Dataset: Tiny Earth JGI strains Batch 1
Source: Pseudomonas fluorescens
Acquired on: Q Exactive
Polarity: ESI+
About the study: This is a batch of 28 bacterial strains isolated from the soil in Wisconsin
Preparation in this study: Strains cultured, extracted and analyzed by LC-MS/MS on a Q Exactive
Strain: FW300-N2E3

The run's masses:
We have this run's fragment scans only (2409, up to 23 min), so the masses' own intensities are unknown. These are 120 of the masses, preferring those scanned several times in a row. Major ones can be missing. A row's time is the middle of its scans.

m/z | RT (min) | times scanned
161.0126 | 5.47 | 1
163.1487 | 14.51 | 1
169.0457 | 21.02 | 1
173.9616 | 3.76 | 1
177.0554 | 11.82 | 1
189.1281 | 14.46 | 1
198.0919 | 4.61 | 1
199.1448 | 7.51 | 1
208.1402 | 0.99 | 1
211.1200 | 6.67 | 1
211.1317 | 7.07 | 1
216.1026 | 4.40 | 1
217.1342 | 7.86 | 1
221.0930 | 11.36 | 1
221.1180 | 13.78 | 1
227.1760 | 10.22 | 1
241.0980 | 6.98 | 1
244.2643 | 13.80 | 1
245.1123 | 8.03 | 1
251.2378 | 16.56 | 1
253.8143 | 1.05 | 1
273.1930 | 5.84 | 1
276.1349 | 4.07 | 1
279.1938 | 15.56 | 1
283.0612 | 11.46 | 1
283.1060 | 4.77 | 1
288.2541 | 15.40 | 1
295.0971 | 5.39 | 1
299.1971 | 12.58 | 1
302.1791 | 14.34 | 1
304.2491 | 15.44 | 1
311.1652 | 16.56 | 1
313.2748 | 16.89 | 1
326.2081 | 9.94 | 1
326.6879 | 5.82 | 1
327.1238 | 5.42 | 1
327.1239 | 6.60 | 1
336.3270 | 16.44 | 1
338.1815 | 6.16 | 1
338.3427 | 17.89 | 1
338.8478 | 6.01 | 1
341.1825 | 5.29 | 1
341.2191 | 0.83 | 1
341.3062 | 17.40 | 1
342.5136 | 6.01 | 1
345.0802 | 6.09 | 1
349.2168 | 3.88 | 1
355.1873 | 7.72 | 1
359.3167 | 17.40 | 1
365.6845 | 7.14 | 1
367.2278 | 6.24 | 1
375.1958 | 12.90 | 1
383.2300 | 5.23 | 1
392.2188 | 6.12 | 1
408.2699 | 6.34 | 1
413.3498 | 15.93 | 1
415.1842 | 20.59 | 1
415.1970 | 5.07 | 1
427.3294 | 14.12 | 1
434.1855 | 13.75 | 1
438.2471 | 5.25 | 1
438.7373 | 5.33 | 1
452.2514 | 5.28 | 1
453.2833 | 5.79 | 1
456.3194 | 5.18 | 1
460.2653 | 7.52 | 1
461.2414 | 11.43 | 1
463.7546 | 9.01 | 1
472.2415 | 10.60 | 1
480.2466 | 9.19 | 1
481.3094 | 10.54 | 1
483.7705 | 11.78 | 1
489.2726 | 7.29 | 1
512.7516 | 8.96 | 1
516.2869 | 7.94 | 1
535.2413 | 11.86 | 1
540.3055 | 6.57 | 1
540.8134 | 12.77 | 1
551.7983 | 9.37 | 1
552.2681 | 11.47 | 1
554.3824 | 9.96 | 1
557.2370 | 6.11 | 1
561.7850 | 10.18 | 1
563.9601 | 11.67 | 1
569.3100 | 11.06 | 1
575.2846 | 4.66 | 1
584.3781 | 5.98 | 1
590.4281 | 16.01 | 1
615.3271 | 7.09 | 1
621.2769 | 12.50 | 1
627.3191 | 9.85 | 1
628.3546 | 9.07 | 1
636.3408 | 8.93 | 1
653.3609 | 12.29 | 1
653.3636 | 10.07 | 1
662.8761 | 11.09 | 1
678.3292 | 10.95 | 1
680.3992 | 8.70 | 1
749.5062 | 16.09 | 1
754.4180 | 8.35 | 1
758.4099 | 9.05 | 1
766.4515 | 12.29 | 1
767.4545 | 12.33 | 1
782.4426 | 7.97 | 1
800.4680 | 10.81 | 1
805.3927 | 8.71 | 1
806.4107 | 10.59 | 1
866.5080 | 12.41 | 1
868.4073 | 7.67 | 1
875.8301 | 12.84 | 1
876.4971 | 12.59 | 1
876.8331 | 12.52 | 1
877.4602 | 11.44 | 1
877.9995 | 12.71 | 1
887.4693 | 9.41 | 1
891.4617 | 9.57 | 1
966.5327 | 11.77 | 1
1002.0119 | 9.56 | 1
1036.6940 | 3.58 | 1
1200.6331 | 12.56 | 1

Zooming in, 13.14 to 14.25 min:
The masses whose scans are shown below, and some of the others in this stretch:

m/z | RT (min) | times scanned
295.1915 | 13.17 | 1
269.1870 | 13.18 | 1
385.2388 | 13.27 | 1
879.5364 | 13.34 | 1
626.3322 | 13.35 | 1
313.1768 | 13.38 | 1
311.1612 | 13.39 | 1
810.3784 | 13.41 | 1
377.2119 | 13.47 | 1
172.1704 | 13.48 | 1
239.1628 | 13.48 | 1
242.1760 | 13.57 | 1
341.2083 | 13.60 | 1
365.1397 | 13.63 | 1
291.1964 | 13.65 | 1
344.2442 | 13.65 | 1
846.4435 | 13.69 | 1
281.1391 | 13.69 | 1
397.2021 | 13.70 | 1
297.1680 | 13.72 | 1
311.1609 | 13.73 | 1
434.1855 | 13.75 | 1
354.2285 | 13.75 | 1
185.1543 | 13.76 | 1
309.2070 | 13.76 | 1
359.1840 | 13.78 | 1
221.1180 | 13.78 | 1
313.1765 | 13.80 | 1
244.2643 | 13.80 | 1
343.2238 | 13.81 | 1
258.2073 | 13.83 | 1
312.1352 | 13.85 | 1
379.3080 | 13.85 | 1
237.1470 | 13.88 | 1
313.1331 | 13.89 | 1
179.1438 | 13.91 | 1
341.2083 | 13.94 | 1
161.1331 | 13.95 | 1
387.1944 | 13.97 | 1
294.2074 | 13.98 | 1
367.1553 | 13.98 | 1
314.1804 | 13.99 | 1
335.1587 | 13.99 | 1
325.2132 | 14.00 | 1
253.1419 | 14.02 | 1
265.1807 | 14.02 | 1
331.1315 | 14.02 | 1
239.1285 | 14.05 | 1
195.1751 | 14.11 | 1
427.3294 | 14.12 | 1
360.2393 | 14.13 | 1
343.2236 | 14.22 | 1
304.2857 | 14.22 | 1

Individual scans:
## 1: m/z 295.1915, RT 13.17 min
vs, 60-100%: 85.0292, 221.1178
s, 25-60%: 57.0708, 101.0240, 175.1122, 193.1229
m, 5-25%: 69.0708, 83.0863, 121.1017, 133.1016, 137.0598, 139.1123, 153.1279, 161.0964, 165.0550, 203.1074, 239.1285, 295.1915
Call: Likely formula C17H26O4 ([M+H]+, ion C17H27O4+).
Peak formulas, by exact mass:
- 295.1915 precursor
- 239.1285 C13H19O4+ loss of C4H8
- 221.1178 C13H17O3+ loss of C4H10O
- 193.1229 C12H17O2+ loss of C5H10O2
- 175.1122 C12H15O+ loss of C5H12O3
- 165.0550 C9H9O3+ loss of C8H18O
- 161.0964 C11H13O+ loss of C6H14O3
- 153.1279 C10H17O+ loss of C7H10O3
- 139.1123 C9H15O+ loss of C8H12O3
- 137.0598 C8H9O2+ loss of C9H18O2
- 133.1016 C10H13+ loss of C7H14O4
- 121.1017 C9H13+ loss of C8H14O4
- 101.0240 C4H5O3+ loss of C13H22O
- 85.0292 C4H5O2+
- 83.0863 C6H11+
- 69.0708 C5H9+
- 57.0708 C4H9+

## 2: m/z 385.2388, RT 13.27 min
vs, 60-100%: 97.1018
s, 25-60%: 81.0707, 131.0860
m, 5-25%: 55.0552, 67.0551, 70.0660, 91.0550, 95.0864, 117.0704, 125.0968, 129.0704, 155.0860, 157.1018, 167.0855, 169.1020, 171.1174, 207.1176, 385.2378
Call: Fragments with one fitting formula: 171.1174 C13H15+, 169.1020 C13H13+, 157.1018 C12H13+, 155.0860 C12H11+, 131.0860 C10H11+, 129.0704 C10H9+, 125.0968 C8H13O+, 117.0704 C9H9+, 97.1018 C7H13+, 95.0864 C7H11+, 91.0550 C7H7+. No formula scored well. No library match.

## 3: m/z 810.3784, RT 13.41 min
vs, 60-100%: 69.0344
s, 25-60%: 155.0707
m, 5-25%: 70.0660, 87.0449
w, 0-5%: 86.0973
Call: Likely CC(O)CC(=O)OC(C)CC(=O)OC(C)CC(=O)OC(C)CC(=O)OC(C)CC(=O)OC(C)CC(=O)OC(C)CC(=O)OC(C)CC(=O)OC(C)CC(=O)O (C36H56O19, [M+NH4]+). Likely class: Carboxylic acids and derivatives.
Peak formulas, by exact mass:
- 155.0707 C8H11O3+
- 87.0449 C4H7O2+
- 69.0344 C4H5O+
Structure candidates for C36H56O19 [M+NH4]+, most likely first:
- CC(O)CC(=O)OC(C)CC(=O)OC(C)CC(=O)OC(C)CC(=O)OC(C)CC(=O)OC(C)CC(=O)OC(C)CC(=O)OC(C)CC(=O)OC(C)CC(=O)O 0.70
- other 0.30

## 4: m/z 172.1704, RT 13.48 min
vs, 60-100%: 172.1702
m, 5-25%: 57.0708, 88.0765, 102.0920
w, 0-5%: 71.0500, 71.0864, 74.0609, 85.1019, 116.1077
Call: Likely Decanamide, CCCCCCCCCC(N)=O (C10H21NO, [M+H]+). Likely class: Fatty Acyls.
Peak formulas, by exact mass:
- 172.1702 precursor
- 116.1077 C6H14NO+ loss of C4H8
- 102.0920 C5H12NO+ loss of C5H10
- 88.0765 C4H10NO+ loss of C6H12
- 85.1019 C6H13+ loss of C4H9NO
- 74.0609 C3H8NO+ loss of C7H14
- 71.0864 C5H11+ loss of C5H11NO
- 71.0500 C4H7O+ loss of C6H15N
- 57.0708 C4H9+ loss of C6H13NO
Structure candidates for C10H21NO [M+H]+, most likely first:
- Decanamide, CCCCCCCCCC(N)=O 0.74
- other 0.26

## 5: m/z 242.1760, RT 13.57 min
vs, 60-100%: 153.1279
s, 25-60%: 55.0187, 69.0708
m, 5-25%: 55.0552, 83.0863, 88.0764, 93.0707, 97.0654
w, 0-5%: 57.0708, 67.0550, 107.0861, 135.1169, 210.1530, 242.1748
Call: A weak lead: FA 10:1 amide of alanine, C13H23NO3, [M+H]+.
Peak formulas, by exact mass:
- 242.1748 precursor
- 153.1279 C10H17O+ loss of C3H7NO2
- 135.1169 C10H15+ loss of C3H9NO3
- 107.0861 C8H11+ loss of C5H13NO3
- 97.0654 C6H9O+ loss of C7H15NO2
- 93.0707 C7H9+ loss of C6H15NO3
- 88.0764 C4H10NO+ loss of C9H14O2
- 83.0863 C6H11+ loss of C7H13NO3
- 69.0708 C5H9+ loss of C8H15NO3
- 55.0552 C4H7+ loss of C9H17NO3
- 55.0187 C3H3O+ loss of C10H21NO2

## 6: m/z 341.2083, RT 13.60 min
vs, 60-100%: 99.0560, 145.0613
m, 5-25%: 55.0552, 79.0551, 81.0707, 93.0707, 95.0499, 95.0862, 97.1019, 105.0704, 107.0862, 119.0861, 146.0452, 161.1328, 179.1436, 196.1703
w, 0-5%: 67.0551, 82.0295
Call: Likely formula C17H28N2O5 ([M+H]+, ion C17H29N2O5+).
Peak formulas, by exact mass:
- 196.1703 C12H22NO+ loss of C5H7NO4
- 179.1436 C12H19O+ loss of C5H10N2O4
- 161.1328 C12H17+ loss of C5H12N2O5
- 146.0452 C5H8NO4+ loss of C12H21NO
- 145.0613 C5H9N2O3+ loss of C12H20O2
- 119.0861 C9H11+
- 107.0862 C8H11+
- 105.0704 C8H9+
- 99.0560 C4H7N2O+
- 97.1019 C7H13+
- 95.0862 C7H11+
- 95.0499 C6H7O+
- 93.0707 C7H9+
- 82.0295 C4H4NO+
- 81.0707 C6H9+
- 79.0551 C6H7+
- 67.0551 C5H7+
- 55.0552 C4H7+

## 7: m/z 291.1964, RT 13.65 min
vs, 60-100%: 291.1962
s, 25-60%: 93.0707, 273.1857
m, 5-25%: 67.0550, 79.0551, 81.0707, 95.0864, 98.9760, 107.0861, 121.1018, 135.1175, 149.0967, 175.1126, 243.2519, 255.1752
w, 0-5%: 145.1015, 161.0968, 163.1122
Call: Ion formula C18H27O3+; adduct and structure open.
Peak formulas, by exact mass:
- 291.1962 precursor
- 273.1857 C18H25O2+ loss of H2O
- 255.1752 C18H23O+ loss of 2 H2O
- 175.1126 C12H15O+ loss of C6H12O2
- 163.1122 C11H15O+ loss of C7H12O2
- 161.0968 C11H13O+ loss of C7H14O2
- 149.0967 C10H13O+ loss of C8H14O2
- 145.1015 C11H13+ loss of C7H14O3
- 135.1175 C10H15+ loss of C8H12O3
- 121.1018 C9H13+ loss of C9H14O3
- 107.0861 C8H11+ loss of C10H16O3
- 95.0864 C7H11+ loss of C11H16O3
- 93.0707 C7H9+ loss of C11H18O3
- 81.0707 C6H9+
- 79.0551 C6H7+
- 67.0550 C5H7+

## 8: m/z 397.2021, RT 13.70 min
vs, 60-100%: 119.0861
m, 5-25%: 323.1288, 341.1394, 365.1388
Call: Ion formula C24H29O5+; adduct and structure open.
Peak formulas, by exact mass:
- 341.1394 C20H21O5+ loss of C4H8
- 323.1288 C20H19O4+ loss of C4H10O
- 119.0861 C9H11+

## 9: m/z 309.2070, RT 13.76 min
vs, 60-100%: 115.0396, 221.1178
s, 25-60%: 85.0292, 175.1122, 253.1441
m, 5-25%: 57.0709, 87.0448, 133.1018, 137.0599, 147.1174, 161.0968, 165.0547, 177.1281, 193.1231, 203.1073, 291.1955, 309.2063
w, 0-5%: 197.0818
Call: Ion formula C18H29O4+; adduct and structure open.
Peak formulas, by exact mass:
- 309.2063 precursor
- 253.1441 C14H21O4+ loss of C4H8
- 221.1178 C13H17O3+ loss of C5H12O
- 193.1231 C12H17O2+ loss of C6H12O2
- 177.1281 C12H17O+ loss of C6H12O3
- 175.1122 C12H15O+ loss of C6H14O3
- 165.0547 C9H9O3+ loss of C9H20O
- 161.0968 C11H13O+ loss of C7H16O3
- 147.1174 C11H15+ loss of C7H14O4
- 137.0599 C8H9O2+ loss of C10H20O2
- 133.1018 C10H13+ loss of C8H16O4
- 115.0396 C5H7O3+ loss of C13H22O
- 87.0448 C4H7O2+
- 85.0292 C4H5O2+
- 57.0709 C4H9+

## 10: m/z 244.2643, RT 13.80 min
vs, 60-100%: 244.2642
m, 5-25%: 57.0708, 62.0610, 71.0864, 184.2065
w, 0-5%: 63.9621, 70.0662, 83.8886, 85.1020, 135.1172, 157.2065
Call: Likely formula C15H33NO ([M+H]+, ion C15H34NO+).
Peak formulas, by exact mass:
- 244.2642 precursor
- 184.2065 C12H26N+ loss of C3H8O
- 85.1020 C6H13+ loss of C9H21NO
- 71.0864 C5H11+ loss of C10H23NO
- 70.0662 C4H8N+
- 62.0610 C2H8NO+ loss of C13H26
- 57.0708 C4H9+ loss of C11H25NO
Structure candidates for C15H33NO [M+H]+, most likely first:
- 2-(tridecan-2-ylamino)ethanol, CCCCCCCCCCCC(C)NCCO 0.15
- other 0.85

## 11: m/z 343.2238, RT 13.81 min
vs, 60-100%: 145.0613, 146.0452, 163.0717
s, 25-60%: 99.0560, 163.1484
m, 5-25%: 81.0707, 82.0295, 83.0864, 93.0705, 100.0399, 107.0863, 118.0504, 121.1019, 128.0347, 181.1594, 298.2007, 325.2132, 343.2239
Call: Likely formula C17H30N2O5 ([M+H]+, ion C17H31N2O5+). Likely class: Carboxylic acids and derivatives.
Peak formulas, by exact mass:
- 343.2239 precursor
- 325.2132 C17H29N2O4+ loss of H2O
- 181.1594 C12H21O+ loss of C5H10N2O4
- 163.1484 C12H19+ loss of C5H12N2O5
- 163.0717 C5H11N2O4+ loss of C12H20O
- 146.0452 C5H8NO4+ loss of C12H23NO
- 145.0613 C5H9N2O3+ loss of C12H22O2
- 128.0347 C5H6NO3+
- 121.1019 C9H13+
- 118.0504 C4H8NO3+
- 107.0863 C8H11+
- 100.0399 C4H6NO2+
- 99.0560 C4H7N2O+
- 93.0705 C7H9+
- 83.0864 C6H11+
- 82.0295 C4H4NO+
- 81.0707 C6H9+

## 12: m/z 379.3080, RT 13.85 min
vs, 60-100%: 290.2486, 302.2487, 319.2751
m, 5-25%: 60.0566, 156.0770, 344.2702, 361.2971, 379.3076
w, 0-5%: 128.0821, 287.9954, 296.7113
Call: Ion formula C21H39N4O2+; adduct and structure open.
Peak formulas, by exact mass:
- 379.3076 precursor
- 361.2971 C21H37N4O+ loss of H2O
- 344.2702 C21H34N3O+ loss of H2O + NH3
- 319.2751 C20H35N2O+ loss of CH4N2O
- 302.2487 C20H32NO+ loss of CH7N3O
- 290.2486 C19H32NO+ loss of C2H7N3O
- 156.0770 C6H10N3O2+
- 128.0821 C5H10N3O+

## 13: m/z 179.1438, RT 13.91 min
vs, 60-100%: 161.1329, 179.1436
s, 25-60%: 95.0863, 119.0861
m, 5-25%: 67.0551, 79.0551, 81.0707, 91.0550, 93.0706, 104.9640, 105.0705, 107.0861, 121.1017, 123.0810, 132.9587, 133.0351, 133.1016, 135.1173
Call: Ion formula C12H19O+; adduct and structure open.
Peak formulas, by exact mass:
- 179.1436 precursor
- 161.1329 C12H17+ loss of H2O
- 135.1173 C10H15+ loss of C2H4O
- 133.1016 C10H13+ loss of C2H6O
- 123.0810 C8H11O+ loss of C4H8
- 121.1017 C9H13+ loss of C3H6O
- 119.0861 C9H11+ loss of C3H8O
- 107.0861 C8H11+ loss of C4H8O
- 105.0705 C8H9+ loss of C4H10O
- 95.0863 C7H11+ loss of C5H8O
- 93.0706 C7H9+ loss of C5H10O
- 91.0550 C7H7+ loss of C5H12O
- 81.0707 C6H9+ loss of C6H10O
- 79.0551 C6H7+ loss of C6H12O
- 67.0551 C5H7+ loss of C7H12O

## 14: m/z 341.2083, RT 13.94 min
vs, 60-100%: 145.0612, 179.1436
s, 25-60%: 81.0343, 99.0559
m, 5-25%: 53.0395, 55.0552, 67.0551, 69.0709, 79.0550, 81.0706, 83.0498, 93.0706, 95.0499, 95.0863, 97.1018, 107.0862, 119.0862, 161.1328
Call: Likely formula C17H28N2O5 ([M+H]+, ion C17H29N2O5+).
Peak formulas, by exact mass:
- 179.1436 C12H19O+ loss of C5H10N2O4
- 161.1328 C12H17+ loss of C5H12N2O5
- 145.0612 C5H9N2O3+ loss of C12H20O2
- 119.0862 C9H11+
- 107.0862 C8H11+
- 99.0559 C4H7N2O+
- 97.1018 C7H13+
- 95.0863 C7H11+
- 95.0499 C6H7O+
- 93.0706 C7H9+
- 83.0498 C5H7O+
- 81.0706 C6H9+
- 81.0343 C5H5O+
- 79.0550 C6H7+
- 69.0709 C5H9+
- 67.0551 C5H7+
- 55.0552 C4H7+
- 53.0395 C4H5+

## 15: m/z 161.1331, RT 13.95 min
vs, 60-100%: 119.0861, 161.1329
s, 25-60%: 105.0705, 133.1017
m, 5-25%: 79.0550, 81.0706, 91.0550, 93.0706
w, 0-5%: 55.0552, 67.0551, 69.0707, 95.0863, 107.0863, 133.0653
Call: Ion formula C12H17+; adduct and structure open.
Peak formulas, by exact mass:
- 161.1329 precursor
- 133.1017 C10H13+ loss of C2H4
- 119.0861 C9H11+ loss of C3H6
- 107.0863 C8H11+ loss of C4H6
- 105.0705 C8H9+ loss of C4H8
- 95.0863 C7H11+ loss of C5H6
- 93.0706 C7H9+ loss of C5H8
- 91.0550 C7H7+ loss of C5H10
- 81.0706 C6H9+ loss of C6H8
- 79.0550 C6H7+ loss of C6H10
- 69.0707 C5H9+ loss of C7H8
- 67.0551 C5H7+ loss of C7H10
- 55.0552 C4H7+ loss of C8H10

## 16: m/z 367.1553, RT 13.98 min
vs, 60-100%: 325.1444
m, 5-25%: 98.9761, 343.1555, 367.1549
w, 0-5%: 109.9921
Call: Best ion formula, uncertain: C22H23O5+.
Peak formulas, by exact mass:
- 367.1549 precursor
- 325.1444 C20H21O4+ loss of C2H2O

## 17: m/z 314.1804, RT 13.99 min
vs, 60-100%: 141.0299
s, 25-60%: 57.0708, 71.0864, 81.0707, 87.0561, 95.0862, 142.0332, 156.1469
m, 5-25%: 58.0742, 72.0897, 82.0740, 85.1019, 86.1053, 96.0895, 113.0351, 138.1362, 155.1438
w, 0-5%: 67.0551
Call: Fragments with one fitting formula: 155.1438 C10H19O+, 113.0351 C4H5N2O2+, 95.0862 C7H11+, 87.0561 C3H7N2O+, 85.1019 C6H13+. No formula scored well. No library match.

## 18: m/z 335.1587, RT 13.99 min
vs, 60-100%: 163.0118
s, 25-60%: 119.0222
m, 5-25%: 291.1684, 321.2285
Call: Likely formula C15H24N2O5 ([M+Na]+, ion C15H24N2NaO5+). Another ion of the same compound would help confirm this.
Peak formulas, by exact mass:
- 291.1684 C14H24N2NaO3+ loss of CO2
- 163.0118 C5H4N2NaO3+ loss of C10H20O2
- 119.0222 C4H4N2NaO+

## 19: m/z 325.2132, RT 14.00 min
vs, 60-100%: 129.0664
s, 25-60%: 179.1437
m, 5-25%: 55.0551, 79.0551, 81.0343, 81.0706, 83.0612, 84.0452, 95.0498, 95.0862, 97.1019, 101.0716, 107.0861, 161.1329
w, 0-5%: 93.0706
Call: Likely formula C17H28N2O4 ([M+H]+, ion C17H29N2O4+). Likely class: Carboxylic acids and derivatives.
Peak formulas, by exact mass:
- 179.1437 C12H19O+ loss of C5H10N2O3
- 161.1329 C12H17+ loss of C5H12N2O4
- 129.0664 C5H9N2O2+ loss of C12H20O2
- 107.0861 C8H11+
- 101.0716 C4H9N2O+
- 97.1019 C7H13+
- 95.0862 C7H11+
- 95.0498 C6H7O+
- 84.0452 C4H6NO+
- 83.0612 C4H7N2+
- 81.0706 C6H9+
- 81.0343 C5H5O+
- 79.0551 C6H7+
- 55.0551 C4H7+

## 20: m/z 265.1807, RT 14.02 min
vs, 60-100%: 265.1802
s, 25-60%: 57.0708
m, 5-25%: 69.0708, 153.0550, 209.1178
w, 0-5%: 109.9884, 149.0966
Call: Likely formula C16H24O3 ([M+H]+, ion C16H25O3+).
Peak formulas, by exact mass:
- 265.1802 precursor
- 209.1178 C12H17O3+ loss of C4H8
- 153.0550 C8H9O3+ loss of C8H16
- 149.0966 C10H13O+ loss of C6H12O2
- 69.0708 C5H9+ loss of C11H16O3
- 57.0708 C4H9+

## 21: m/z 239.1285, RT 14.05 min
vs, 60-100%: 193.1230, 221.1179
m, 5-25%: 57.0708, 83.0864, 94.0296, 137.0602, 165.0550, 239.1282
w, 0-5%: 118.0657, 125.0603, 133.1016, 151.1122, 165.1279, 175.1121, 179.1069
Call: Likely formula C13H18O4 ([M+H]+, ion C13H19O4+).
Peak formulas, by exact mass:
- 239.1282 precursor
- 221.1179 C13H17O3+ loss of H2O
- 193.1230 C12H17O2+ loss of CH2O2
- 165.0550 C9H9O3+ loss of C4H10O
- 151.1122 C10H15O+ loss of C3H4O3
- 137.0602 C8H9O2+ loss of C5H10O2
- 83.0864 C6H11+ loss of C7H8O4
- 57.0708 C4H9+ loss of C9H10O4

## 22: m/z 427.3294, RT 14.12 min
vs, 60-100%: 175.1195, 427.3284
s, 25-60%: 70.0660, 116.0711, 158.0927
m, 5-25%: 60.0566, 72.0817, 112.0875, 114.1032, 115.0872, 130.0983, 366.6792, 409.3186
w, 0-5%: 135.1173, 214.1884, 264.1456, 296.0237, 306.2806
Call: Likely formula C22H42N4O4 ([M+H]+, ion C22H43N4O4+). Likely class: Carboxylic acids and derivatives.
Peak formulas, by exact mass:
- 427.3284 precursor
- 409.3186 C22H41N4O3+ loss of H2O
- 306.2806 C20H36NO+ loss of C2H7N3O3
- 175.1195 C6H15N4O2+
- 158.0927 C6H12N3O2+
- 135.1173 C10H15+
- 130.0983 C5H12N3O+
- 116.0711 C5H10NO2+
- 115.0872 C5H11N2O+
- 114.1032 C5H12N3+
- 112.0875 C5H10N3+
- 72.0817 C4H10N+
- 70.0660 C4H8N+

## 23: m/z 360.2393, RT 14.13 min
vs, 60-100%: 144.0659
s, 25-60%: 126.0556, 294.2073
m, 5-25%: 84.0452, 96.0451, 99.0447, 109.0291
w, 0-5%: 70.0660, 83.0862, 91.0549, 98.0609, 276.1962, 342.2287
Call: Ion formula C18H34NO6+; adduct and structure open.
Peak formulas, by exact mass:
- 294.2073 C17H28NO3+
- 276.1962 C17H26NO2+
- 144.0659 C6H10NO3+
- 126.0556 C6H8NO2+
- 109.0291 C6H5O2+
- 99.0447 C5H7O2+
- 96.0451 C5H6NO+
- 84.0452 C4H6NO+

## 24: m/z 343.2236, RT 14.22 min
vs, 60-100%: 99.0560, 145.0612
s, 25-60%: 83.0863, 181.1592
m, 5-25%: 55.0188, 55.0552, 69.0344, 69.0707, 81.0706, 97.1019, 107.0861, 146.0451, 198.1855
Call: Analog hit: 3-hydroxylauroyl asparagine | CCCCCCCCCC(O)CC(=O)NC(CC(N)=O)C(=O)O | [M+H]+ | delta +12.0000 | +C. So [M+H]+ of C17H30N2O5. The formula is firmer than the structure.
Peak formulas, by exact mass:
- 198.1855 C12H24NO+ loss of C5H7NO4
- 181.1592 C12H21O+ loss of C5H10N2O4
- 145.0612 C5H9N2O3+ loss of C12H22O2
- 107.0861 C8H11+
- 99.0560 C4H7N2O+
- 97.1019 C7H13+
- 83.0863 C6H11+
- 81.0706 C6H9+
- 69.0707 C5H9+
- 55.0552 C4H7+
- 55.0188 C3H3O+

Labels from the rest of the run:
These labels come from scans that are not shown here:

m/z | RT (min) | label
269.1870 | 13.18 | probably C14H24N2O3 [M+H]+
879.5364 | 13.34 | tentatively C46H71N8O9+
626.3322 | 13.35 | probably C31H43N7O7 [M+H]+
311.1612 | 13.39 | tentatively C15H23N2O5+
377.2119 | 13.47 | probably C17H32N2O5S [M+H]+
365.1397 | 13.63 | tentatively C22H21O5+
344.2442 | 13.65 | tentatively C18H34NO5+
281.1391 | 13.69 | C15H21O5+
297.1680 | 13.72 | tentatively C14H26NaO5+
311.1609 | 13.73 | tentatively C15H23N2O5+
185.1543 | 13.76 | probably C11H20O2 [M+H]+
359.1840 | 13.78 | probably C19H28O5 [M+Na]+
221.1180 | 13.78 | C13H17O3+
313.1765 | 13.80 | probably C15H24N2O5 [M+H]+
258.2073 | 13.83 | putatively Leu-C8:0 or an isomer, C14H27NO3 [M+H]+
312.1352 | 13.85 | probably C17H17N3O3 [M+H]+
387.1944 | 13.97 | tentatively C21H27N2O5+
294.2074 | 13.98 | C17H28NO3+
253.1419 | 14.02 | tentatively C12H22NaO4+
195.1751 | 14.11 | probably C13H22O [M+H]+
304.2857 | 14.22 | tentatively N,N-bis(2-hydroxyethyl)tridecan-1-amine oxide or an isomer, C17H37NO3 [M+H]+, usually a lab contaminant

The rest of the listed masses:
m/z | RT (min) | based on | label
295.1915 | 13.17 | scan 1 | probably C17H26O4 [M+H]+
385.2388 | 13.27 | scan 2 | unlabelled
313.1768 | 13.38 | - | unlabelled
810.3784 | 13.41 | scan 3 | likely CC(O)CC(=O)OC(C)CC(=O)OC(C)CC(=O)OC(C)CC(=O)OC(C)CC(=O)OC(C)CC(=O)OC(C)CC(=O)OC(C)CC(=O)OC(C)CC(=O)O, C36H56O19 [M+NH4]+, usually a lab contaminant
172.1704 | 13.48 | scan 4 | likely Decanamide, C10H21NO [M+H]+
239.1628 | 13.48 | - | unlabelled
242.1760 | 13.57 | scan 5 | tentatively FA 10:1 amide of alanine, C13H23NO3 [M+H]+
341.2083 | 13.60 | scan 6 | probably C17H28N2O5 [M+H]+
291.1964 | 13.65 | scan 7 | C18H27O3+
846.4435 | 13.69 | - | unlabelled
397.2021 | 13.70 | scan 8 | C24H29O5+
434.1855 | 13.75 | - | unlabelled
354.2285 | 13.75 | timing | probably [M+NH4]+ of the molecule that gives 359.1840 (C19H28O5)
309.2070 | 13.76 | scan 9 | C18H29O4+
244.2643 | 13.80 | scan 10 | probably C15H33NO [M+H]+
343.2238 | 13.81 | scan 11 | probably C17H30N2O5 [M+H]+
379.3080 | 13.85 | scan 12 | C21H39N4O2+
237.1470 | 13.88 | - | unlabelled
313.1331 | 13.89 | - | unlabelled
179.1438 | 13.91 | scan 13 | C12H19O+
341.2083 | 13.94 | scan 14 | probably C17H28N2O5 [M+H]+
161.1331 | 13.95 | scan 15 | C12H17+
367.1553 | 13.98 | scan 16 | tentatively C22H23O5+
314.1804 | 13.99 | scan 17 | unlabelled
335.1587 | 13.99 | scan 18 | probably C15H24N2O5 [M+Na]+
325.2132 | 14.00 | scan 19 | probably C17H28N2O4 [M+H]+
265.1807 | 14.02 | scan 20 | probably C16H24O3 [M+H]+
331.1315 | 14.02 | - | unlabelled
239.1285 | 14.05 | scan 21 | probably C13H18O4 [M+H]+
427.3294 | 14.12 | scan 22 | probably C22H42N4O4 [M+H]+
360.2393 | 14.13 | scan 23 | C18H34NO6+
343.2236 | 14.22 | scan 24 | probably C17H30N2O5 [M+H]+

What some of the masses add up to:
- At 13.78 min, 2 masses probably come from one molecule, C19H28O5: 359.1840 [M+Na]+ and 354.2285 [M+NH4]+.